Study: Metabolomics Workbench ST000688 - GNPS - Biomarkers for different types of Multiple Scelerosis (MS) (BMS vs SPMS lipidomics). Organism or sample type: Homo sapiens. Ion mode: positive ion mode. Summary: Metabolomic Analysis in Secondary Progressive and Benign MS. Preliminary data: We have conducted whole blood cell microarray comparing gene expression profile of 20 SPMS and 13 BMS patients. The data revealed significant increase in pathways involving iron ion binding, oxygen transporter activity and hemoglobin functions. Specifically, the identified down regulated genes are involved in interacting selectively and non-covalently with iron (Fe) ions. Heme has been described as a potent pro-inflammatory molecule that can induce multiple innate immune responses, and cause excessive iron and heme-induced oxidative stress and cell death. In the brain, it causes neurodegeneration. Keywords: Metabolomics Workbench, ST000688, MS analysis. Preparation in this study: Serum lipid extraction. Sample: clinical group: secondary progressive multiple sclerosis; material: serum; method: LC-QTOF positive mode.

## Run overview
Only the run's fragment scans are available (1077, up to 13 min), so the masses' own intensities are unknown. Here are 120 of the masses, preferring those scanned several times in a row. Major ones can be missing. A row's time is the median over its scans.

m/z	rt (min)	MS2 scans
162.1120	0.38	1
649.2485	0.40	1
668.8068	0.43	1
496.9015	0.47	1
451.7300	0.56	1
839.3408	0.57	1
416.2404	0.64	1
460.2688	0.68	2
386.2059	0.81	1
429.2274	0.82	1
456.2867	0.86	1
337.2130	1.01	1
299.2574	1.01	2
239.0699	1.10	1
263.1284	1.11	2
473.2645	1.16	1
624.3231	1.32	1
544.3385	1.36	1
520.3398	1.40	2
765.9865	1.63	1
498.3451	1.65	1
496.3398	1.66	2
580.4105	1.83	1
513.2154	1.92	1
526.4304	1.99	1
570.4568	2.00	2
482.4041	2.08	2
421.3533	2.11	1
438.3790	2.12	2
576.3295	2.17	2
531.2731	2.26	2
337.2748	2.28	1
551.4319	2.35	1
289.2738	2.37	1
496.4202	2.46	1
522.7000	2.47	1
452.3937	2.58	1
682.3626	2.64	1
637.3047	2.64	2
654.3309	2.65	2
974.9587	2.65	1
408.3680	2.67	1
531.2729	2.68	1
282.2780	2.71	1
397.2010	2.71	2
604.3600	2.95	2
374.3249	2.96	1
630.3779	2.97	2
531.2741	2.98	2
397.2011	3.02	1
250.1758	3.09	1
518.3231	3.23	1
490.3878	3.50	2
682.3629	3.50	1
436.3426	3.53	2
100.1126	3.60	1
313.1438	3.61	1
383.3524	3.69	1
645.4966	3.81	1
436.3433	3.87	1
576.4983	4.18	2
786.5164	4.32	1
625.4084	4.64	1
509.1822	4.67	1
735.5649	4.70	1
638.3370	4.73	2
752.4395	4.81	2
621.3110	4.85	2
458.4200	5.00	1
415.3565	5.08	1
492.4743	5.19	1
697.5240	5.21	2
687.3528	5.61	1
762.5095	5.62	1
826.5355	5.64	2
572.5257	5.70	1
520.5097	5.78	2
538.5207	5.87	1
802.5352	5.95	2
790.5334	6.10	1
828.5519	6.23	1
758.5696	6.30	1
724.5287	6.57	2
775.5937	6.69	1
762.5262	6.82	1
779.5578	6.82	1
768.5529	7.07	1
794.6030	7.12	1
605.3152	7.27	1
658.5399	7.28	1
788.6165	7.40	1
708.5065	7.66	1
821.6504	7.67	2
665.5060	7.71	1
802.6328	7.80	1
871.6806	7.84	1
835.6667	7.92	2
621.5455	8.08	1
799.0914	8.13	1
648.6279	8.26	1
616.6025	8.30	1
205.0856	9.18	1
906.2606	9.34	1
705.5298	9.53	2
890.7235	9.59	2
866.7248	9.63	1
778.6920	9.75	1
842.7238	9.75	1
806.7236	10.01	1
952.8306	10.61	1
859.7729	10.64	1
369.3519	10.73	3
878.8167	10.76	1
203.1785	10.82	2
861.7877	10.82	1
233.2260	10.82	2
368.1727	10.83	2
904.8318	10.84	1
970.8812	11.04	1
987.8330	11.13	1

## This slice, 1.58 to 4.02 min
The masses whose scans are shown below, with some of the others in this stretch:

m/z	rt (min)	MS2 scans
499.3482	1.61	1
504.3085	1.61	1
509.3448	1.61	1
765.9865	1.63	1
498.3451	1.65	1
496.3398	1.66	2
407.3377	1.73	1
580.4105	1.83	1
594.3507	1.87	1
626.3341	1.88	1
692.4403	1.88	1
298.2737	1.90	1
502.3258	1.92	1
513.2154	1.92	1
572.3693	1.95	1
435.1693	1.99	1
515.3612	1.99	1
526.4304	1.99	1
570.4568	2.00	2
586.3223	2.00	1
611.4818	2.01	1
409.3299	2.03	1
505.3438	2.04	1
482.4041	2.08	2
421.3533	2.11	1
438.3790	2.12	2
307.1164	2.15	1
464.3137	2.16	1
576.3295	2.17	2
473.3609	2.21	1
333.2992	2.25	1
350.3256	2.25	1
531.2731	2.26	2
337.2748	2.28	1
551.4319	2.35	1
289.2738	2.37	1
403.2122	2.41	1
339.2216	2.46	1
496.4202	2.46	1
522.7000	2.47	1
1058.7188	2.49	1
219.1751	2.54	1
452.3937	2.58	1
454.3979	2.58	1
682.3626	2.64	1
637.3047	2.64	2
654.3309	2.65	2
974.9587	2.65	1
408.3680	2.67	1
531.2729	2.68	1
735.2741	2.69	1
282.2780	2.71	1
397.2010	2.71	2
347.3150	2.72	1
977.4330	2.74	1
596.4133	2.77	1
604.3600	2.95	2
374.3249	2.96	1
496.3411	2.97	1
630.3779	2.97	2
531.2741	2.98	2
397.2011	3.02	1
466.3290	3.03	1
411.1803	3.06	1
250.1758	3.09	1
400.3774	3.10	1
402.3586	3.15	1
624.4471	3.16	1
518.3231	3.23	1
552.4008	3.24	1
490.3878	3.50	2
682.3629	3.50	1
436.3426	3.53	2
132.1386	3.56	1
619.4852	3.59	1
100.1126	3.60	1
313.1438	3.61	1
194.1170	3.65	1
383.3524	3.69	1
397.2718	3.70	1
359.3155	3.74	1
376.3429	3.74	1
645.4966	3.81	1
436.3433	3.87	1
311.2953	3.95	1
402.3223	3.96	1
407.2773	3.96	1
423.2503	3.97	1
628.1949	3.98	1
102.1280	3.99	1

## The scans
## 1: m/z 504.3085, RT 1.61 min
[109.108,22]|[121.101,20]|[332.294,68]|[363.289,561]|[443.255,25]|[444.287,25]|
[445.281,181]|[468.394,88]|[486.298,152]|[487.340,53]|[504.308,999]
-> Fragments are those of a lysophosphatidylethanolamine. Mass fits LPE 20:3, C25H46NO7P, as [M+H]+.
Peaks:
504.308: precursor
486.298: C25H45NO6P+ loss of H2O
444.287: C23H43NO5P+ loss of C2H4O2
443.255: C23H40O6P+ loss of C2H7NO
363.289: C23H39O3+
332.294: C22H38NO+

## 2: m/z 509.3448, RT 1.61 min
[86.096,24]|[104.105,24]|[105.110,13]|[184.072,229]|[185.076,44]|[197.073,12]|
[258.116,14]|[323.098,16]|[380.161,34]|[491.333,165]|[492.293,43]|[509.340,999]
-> Neutral losses: H2O to 491.333. Small ions: 86.096 C5H12N+.

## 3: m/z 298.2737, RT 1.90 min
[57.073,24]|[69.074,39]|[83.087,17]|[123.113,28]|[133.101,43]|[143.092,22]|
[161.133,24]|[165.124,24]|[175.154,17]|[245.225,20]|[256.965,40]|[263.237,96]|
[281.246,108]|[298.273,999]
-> The ion is C18H36NO2+. Estimated probability 0.98.
Peaks:
298.273: precursor
281.246: C18H33O2+ loss of NH3
263.237: C18H31O+ loss of H2O + NH3
245.225: C18H29+ loss of 2 H2O + NH3
133.101: C10H13+

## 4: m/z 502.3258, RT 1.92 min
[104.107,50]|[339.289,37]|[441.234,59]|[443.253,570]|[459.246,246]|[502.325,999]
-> Probably LPC O-16:1, C24H50NO6P, as [M+Na]+. Estimated probability 0.83.
Peaks:
502.325: precursor
443.253: C21H41NaO6P+ loss of C3H9N
339.289: C21H39O3+
104.107: C5H14NO+

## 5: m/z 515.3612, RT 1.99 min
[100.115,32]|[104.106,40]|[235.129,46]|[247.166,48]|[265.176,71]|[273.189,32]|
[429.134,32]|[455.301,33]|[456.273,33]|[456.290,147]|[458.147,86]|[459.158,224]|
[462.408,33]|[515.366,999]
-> Neutral losses: C3H9N to 456.290. Small ions: 104.106 C5H14NO+. Possible markers: 104.106 (choline).

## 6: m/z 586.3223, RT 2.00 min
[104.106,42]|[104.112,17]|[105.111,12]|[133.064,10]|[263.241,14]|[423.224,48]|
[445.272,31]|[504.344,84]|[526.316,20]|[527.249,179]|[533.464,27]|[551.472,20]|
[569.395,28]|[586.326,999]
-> Neutral losses: C3H9N to 527.249. Small ions: 104.106 C5H14NO+. Possible markers: 104.106 (choline).

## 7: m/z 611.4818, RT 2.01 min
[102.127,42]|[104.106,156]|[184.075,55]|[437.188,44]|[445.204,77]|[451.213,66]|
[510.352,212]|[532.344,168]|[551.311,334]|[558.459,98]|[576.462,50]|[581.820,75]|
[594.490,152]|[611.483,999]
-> Ion formula probably C31H67N2O9+. Another ion of the same compound would help confirm this.

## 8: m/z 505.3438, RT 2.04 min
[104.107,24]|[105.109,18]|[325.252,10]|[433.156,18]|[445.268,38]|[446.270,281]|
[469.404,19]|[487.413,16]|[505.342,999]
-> Neutral losses: C3H9N to 446.270. Small ions: 104.107 C5H14NO+.

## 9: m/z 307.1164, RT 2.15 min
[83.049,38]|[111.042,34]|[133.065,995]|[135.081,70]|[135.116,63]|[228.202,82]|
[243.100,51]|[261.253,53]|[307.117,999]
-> The ion is C16H19O6+. Estimated probability 0.96.
Peaks:
307.117: precursor
135.116: C10H15+
135.081: C9H11O+
133.065: C9H9O+

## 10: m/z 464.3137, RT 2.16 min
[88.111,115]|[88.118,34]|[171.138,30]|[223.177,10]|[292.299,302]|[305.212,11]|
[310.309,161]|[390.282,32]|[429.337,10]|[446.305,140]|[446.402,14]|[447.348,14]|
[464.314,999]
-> [M+H]+ of LPE O-18:2, C23H46NO6P. Estimated probability 0.92.
Peaks:
464.314: precursor
446.305: C23H45NO5P+ loss of H2O
310.309: C20H40NO+
292.299: C20H38N+
171.138: C10H19O2+
88.111: C5H14N+

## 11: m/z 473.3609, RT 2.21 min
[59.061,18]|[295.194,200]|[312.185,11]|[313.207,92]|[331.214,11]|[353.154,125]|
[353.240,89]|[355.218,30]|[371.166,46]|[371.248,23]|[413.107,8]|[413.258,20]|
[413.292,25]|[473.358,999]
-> Ion formula probably C28H50NaO4+. Another ion of the same compound would help confirm this.

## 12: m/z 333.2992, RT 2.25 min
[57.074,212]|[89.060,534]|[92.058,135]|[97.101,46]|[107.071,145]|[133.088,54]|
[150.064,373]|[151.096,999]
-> C19H41O4+; most likely C19H40O4 as [M+H]+. No structure assigned. Estimated probability 0.93.
Peaks:
151.096: C6H15O4+
107.071: C4H11O3+
97.101: C7H13+
Chance of each structure for C19H40O4 [M+H]+:
2-[2-(2-tridecoxyethoxy)ethoxy]ethanol, CCCCCCCCCCCCCOCCOCCOCCO 0.46
2-[2-[2-(11-methyldodecoxy)ethoxy]ethoxy]ethanol, CC(C)CCCCCCCCCCOCCOCCOCCO 0.04
not listed 0.50

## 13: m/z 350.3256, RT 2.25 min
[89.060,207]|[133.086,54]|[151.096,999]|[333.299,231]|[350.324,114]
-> Comes out with scan 12, and the two masses fit one molecule, C19H40O4, as [M+H]+ there and [M+NH4]+ here. [M+NH4]+ of C19H40O4; a weak lead is 2-[2-(2-tridecoxyethoxy)ethoxy]ethanol, CCCCCCCCCCCCCOCCOCCOCCO or something close to it. Estimated probability 0.51.
Peaks:
350.324: precursor
333.299: C19H41O4+ loss of NH3
151.096: C6H15O4+

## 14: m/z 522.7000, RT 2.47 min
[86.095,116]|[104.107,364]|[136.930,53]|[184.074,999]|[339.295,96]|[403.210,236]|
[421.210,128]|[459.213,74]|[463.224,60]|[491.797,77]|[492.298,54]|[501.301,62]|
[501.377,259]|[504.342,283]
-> Small ions: 104.107 C5H14NO+, 86.095 C5H12N+. Possible markers: 104.107 (choline).

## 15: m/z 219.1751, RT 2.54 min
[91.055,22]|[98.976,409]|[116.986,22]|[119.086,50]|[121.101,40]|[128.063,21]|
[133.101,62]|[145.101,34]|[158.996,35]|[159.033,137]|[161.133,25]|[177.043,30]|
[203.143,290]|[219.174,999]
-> The ion is C15H23O+.

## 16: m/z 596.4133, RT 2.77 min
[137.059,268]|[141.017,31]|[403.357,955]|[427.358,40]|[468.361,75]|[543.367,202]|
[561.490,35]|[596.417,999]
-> C33H58NO8+; most likely C33H54O8 as [M+NH4]+. No structure assigned. Estimated probability 0.96.
Peaks:
596.417: precursor
543.367: C33H51O6+ loss of 2 H2O + NH3
427.358: C29H47O2+
403.357: C27H47O2+
137.059: C8H9O2+

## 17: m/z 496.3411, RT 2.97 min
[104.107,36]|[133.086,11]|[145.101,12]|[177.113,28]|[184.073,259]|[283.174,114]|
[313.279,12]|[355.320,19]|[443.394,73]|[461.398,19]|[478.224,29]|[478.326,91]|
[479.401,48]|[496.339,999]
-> The ion is C24H51NO7P+.

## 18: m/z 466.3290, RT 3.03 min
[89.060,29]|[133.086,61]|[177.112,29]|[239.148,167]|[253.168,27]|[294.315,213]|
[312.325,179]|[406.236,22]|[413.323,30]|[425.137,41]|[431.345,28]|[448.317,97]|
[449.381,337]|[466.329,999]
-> The ion is C23H49NO6P+. Estimated probability 0.98.
Peaks:
466.329: precursor
448.317: C23H47NO5P+ loss of H2O
312.325: C20H42NO+
294.315: C20H40N+

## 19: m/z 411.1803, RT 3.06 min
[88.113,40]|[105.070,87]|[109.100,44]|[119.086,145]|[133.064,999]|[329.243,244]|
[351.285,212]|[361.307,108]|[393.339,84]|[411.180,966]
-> Tentative formulas, best first: C24H27O6+ 0.53. Top candidate: [M+H]+ of C24H26O6. Under C24H27O6+: peaks explained: 133.064 C9H9O+, 119.086 C9H11+, 105.070 C8H9+.

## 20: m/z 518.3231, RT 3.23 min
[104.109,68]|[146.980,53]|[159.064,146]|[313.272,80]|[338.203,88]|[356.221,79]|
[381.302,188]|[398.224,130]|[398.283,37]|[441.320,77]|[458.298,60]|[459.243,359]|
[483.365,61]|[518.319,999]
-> Ion formula probably C24H50NNaO7P+.

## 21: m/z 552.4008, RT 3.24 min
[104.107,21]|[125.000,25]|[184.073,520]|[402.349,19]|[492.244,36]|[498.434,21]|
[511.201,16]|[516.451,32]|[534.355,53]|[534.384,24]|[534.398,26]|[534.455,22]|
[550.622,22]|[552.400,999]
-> Level 3: LPC 20:0 | C28H58NO7P | [M+H]+.
Peaks:
552.400: precursor
184.073: C5H15NO4P+
125.000: C2H6O4P+
104.107: C5H14NO+

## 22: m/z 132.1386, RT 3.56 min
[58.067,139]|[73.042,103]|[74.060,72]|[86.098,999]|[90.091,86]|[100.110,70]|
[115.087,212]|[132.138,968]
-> Ion formula probably C7H18NO+. The call may need more than this one scan.

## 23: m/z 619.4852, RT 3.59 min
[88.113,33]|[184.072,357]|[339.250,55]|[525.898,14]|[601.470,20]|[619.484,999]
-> C33H68N2O6P+; most likely C33H67N2O6P as [M+H]+. No structure assigned. Estimated probability 0.98. Likely class: Sphingolipids.
Peaks:
619.484: precursor
601.470: C33H66N2O5P+ loss of H2O
184.072: C5H15NO4P+

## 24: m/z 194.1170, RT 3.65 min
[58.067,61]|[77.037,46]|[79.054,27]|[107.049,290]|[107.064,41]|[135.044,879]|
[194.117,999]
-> [M]+ of C11H16NO2; a weak lead is (4-carboxyphenyl)methyl-trimethylazanium, C[N+](C)(C)Cc1ccc(C(=O)O)cc1 or something close to it. Estimated probability 0.52.
Peaks:
194.117: precursor
135.044: C8H7O2+ loss of C3H9N
107.049: C7H7O+ loss of C4H9NO
77.037: C6H5+
Chance of each structure for C11H16NO2 [M]+:
(4-carboxyphenyl)methyl-trimethylazanium, C[N+](C)(C)Cc1ccc(C(=O)O)cc1 0.34
(3-carboxyphenyl)methyl-trimethylazanium, C[N+](C)(C)Cc1cccc(C(=O)O)c1 0.06
not listed 0.60

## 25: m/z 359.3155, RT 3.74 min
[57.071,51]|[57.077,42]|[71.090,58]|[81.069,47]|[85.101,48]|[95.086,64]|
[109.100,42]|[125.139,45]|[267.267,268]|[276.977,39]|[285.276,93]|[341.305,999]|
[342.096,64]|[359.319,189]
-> Probably MG 18:0, C21H42O4, as [M+H]+. This scan alone may not settle the call. Estimated probability 0.70.
Peaks:
359.319: precursor
341.305: C21H41O3+ loss of H2O
267.267: C18H35O+ loss of C3H8O3
95.086: C7H11+
85.101: C6H13+
81.069: C6H9+

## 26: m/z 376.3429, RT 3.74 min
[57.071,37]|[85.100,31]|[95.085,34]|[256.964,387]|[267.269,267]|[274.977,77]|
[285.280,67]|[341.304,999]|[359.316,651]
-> Comes out with scan 25, and together they fit one molecule, C21H42O4, as [M+H]+ there and [M+NH4]+ here. That would make the ion C21H46NO4+.
Peaks:
359.316: C21H43O4+ loss of NH3
341.304: C21H41O3+ loss of H2O + NH3
285.280: C18H37O2+ loss of C3H9NO2
267.269: C18H35O+

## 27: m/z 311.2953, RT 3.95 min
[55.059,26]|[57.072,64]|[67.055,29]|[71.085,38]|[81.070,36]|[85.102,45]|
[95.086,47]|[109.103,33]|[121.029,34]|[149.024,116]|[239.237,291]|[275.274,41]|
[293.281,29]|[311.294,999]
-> The ion is C20H39O2+. Estimated probability 0.99.
Peaks:
311.294: precursor
275.274: C20H35+ loss of 2 H2O
239.237: C16H31O+ loss of C4H8O
95.086: C7H11+
85.102: C6H13+
81.070: C6H9+
71.085: C5H11+
67.055: C5H7+

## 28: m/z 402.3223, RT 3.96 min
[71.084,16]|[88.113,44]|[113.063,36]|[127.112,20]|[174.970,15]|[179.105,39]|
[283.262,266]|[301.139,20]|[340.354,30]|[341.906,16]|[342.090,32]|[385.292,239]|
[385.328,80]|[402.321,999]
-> Small ions: 127.112 C8H15O+, 88.113 C5H14N+.

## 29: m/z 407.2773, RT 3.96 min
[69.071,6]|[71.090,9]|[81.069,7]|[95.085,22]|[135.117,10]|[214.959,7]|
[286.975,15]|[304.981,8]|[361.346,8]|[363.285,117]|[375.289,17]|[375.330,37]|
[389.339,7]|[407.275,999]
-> Small ions: 135.117 C10H15+, 95.085 C7H11+, 81.069 C6H9+.

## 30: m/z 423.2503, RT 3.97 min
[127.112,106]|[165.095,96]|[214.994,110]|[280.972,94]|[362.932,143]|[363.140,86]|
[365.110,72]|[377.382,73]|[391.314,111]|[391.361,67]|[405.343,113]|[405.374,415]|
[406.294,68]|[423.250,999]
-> Small ions: 127.112 C8H15O+.

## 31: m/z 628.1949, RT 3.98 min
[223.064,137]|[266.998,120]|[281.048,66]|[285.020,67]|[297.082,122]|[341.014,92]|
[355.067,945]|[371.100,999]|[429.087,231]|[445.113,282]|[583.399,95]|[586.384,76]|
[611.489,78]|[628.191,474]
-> Reads as siloxane background ion. Estimated probability 0.95.

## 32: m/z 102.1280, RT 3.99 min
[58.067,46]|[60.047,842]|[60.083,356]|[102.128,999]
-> Ion formula probably C6H16N+.

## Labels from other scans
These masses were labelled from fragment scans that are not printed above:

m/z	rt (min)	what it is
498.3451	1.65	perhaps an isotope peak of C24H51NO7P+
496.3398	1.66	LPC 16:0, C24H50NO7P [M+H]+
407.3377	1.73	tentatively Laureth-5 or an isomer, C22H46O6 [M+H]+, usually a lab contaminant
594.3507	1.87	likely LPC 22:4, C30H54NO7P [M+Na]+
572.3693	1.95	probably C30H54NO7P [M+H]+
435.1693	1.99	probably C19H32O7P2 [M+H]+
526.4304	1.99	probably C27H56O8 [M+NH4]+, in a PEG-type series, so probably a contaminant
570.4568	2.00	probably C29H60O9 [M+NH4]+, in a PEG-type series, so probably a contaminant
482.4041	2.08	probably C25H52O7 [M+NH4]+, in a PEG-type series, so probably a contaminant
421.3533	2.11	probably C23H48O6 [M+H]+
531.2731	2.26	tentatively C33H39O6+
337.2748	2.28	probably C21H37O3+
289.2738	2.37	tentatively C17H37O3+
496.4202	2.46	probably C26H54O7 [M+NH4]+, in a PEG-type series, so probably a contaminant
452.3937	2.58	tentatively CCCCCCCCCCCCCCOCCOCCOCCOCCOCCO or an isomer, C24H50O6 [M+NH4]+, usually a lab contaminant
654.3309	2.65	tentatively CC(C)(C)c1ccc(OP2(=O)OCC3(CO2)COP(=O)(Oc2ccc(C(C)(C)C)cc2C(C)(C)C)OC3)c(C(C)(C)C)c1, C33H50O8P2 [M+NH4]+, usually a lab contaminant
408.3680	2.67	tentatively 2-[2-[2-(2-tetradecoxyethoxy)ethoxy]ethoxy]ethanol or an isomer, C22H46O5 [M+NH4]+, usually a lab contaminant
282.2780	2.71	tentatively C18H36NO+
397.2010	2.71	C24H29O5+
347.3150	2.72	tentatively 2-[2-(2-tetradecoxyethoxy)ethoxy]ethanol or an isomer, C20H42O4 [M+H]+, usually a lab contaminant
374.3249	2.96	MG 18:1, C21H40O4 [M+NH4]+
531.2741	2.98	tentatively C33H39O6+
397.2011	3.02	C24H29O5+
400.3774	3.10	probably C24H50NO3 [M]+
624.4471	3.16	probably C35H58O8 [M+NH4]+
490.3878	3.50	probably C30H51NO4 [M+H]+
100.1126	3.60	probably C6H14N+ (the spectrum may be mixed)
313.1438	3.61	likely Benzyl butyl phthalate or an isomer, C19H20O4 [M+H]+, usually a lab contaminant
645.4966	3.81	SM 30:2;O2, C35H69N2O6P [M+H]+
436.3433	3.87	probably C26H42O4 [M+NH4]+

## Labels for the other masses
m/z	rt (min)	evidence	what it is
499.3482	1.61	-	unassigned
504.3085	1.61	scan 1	LPE 20:3, C25H46NO7P [M+H]+
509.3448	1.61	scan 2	unassigned
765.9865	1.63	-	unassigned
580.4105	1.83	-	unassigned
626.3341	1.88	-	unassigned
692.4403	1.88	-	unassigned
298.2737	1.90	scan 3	C18H36NO2+
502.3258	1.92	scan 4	likely LPC O-16:1, C24H50NO6P [M+Na]+
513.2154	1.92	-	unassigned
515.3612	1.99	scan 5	unassigned
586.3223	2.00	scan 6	unassigned
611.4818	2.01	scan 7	tentatively C31H67N2O9+
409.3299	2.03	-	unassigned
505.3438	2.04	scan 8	unassigned
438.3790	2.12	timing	probably [M+NH4]+ of the molecule that gives 421.3533 (C23H48O6)
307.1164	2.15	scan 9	C16H19O6+
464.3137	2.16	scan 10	LPE O-18:2, C23H46NO6P [M+H]+
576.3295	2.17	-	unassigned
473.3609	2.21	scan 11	tentatively C28H50NaO4+
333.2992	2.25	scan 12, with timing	probably [M+H]+ of the molecule that gives 350.3256 (tentatively 2-[2-(2-tridecoxyethoxy)ethoxy]ethanol or an isomer), usually a lab contaminant
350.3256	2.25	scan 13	tentatively 2-[2-(2-tridecoxyethoxy)ethoxy]ethanol or an isomer, C19H40O4 [M+NH4]+, usually a lab contaminant
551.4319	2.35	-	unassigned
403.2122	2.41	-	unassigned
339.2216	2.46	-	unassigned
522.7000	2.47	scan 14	unassigned
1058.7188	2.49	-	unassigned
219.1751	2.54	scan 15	probably C15H23O+
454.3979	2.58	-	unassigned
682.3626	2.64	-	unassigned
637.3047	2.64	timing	probably [M+H]+ of the molecule that gives 654.3309 (C33H50O8P2), usually a lab contaminant
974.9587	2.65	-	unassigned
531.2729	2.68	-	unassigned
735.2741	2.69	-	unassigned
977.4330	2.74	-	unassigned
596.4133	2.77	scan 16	probably C33H54O8 [M+NH4]+
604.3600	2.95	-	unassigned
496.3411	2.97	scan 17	probably C24H51NO7P+
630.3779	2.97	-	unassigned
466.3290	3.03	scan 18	C23H49NO6P+
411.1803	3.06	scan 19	unassigned
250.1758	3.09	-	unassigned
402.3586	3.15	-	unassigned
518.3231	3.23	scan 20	tentatively C24H50NNaO7P+
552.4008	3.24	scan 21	LPC 20:0, C28H58NO7P [M+H]+
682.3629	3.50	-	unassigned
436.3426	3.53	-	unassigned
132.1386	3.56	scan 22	tentatively C7H18NO+
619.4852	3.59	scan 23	probably C33H67N2O6P [M+H]+
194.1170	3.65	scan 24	tentatively (4-carboxyphenyl)methyl-trimethylazanium or an isomer, C11H16NO2 [M]+, usually a lab contaminant
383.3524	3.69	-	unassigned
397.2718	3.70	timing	probably [M+K]+ of the molecule that gives 359.3155 (likely MG 18:0)
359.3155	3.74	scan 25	likely MG 18:0, C21H42O4 [M+H]+
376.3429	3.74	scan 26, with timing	probably [M+NH4]+ of the molecule that gives 359.3155 (likely MG 18:0)
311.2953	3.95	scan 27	C20H39O2+
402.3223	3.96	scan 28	unassigned
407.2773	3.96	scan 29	unassigned
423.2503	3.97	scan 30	unassigned
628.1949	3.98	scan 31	probably a siloxane background ion
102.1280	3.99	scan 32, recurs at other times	tentatively C6H16N+ (perhaps background, or a peak's tail)

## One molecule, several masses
- At 2.11 min, 2 masses probably come from one molecule, C23H48O6: 421.3533 [M+H]+ and 438.3790 [M+NH4]+.
- At 2.25 min, 2 masses probably come from one molecule, tentatively 2-[2-(2-tridecoxyethoxy)ethoxy]ethanol or an isomer (C19H40O4), usually a lab contaminant: 350.3256 [M+NH4]+ and 333.2992 [M+H]+.
- At 2.65 min, 2 masses probably come from one molecule, tentatively CC(C)(C)c1ccc(OP2(=O)OCC3(CO2)COP(=O)(Oc2ccc(C(C)(C)C)cc2C(C)(C)C)OC3)c(C(C)(C)C)c1 (C33H50O8P2), usually a lab contaminant: 654.3309 [M+NH4]+ and 637.3047 [M+H]+.
- At 3.74 min, 3 masses probably come from one molecule, likely MG 18:0 (C21H42O4): 359.3155 [M+H]+, 376.3429 [M+NH4]+ and 397.2718 [M+K]+.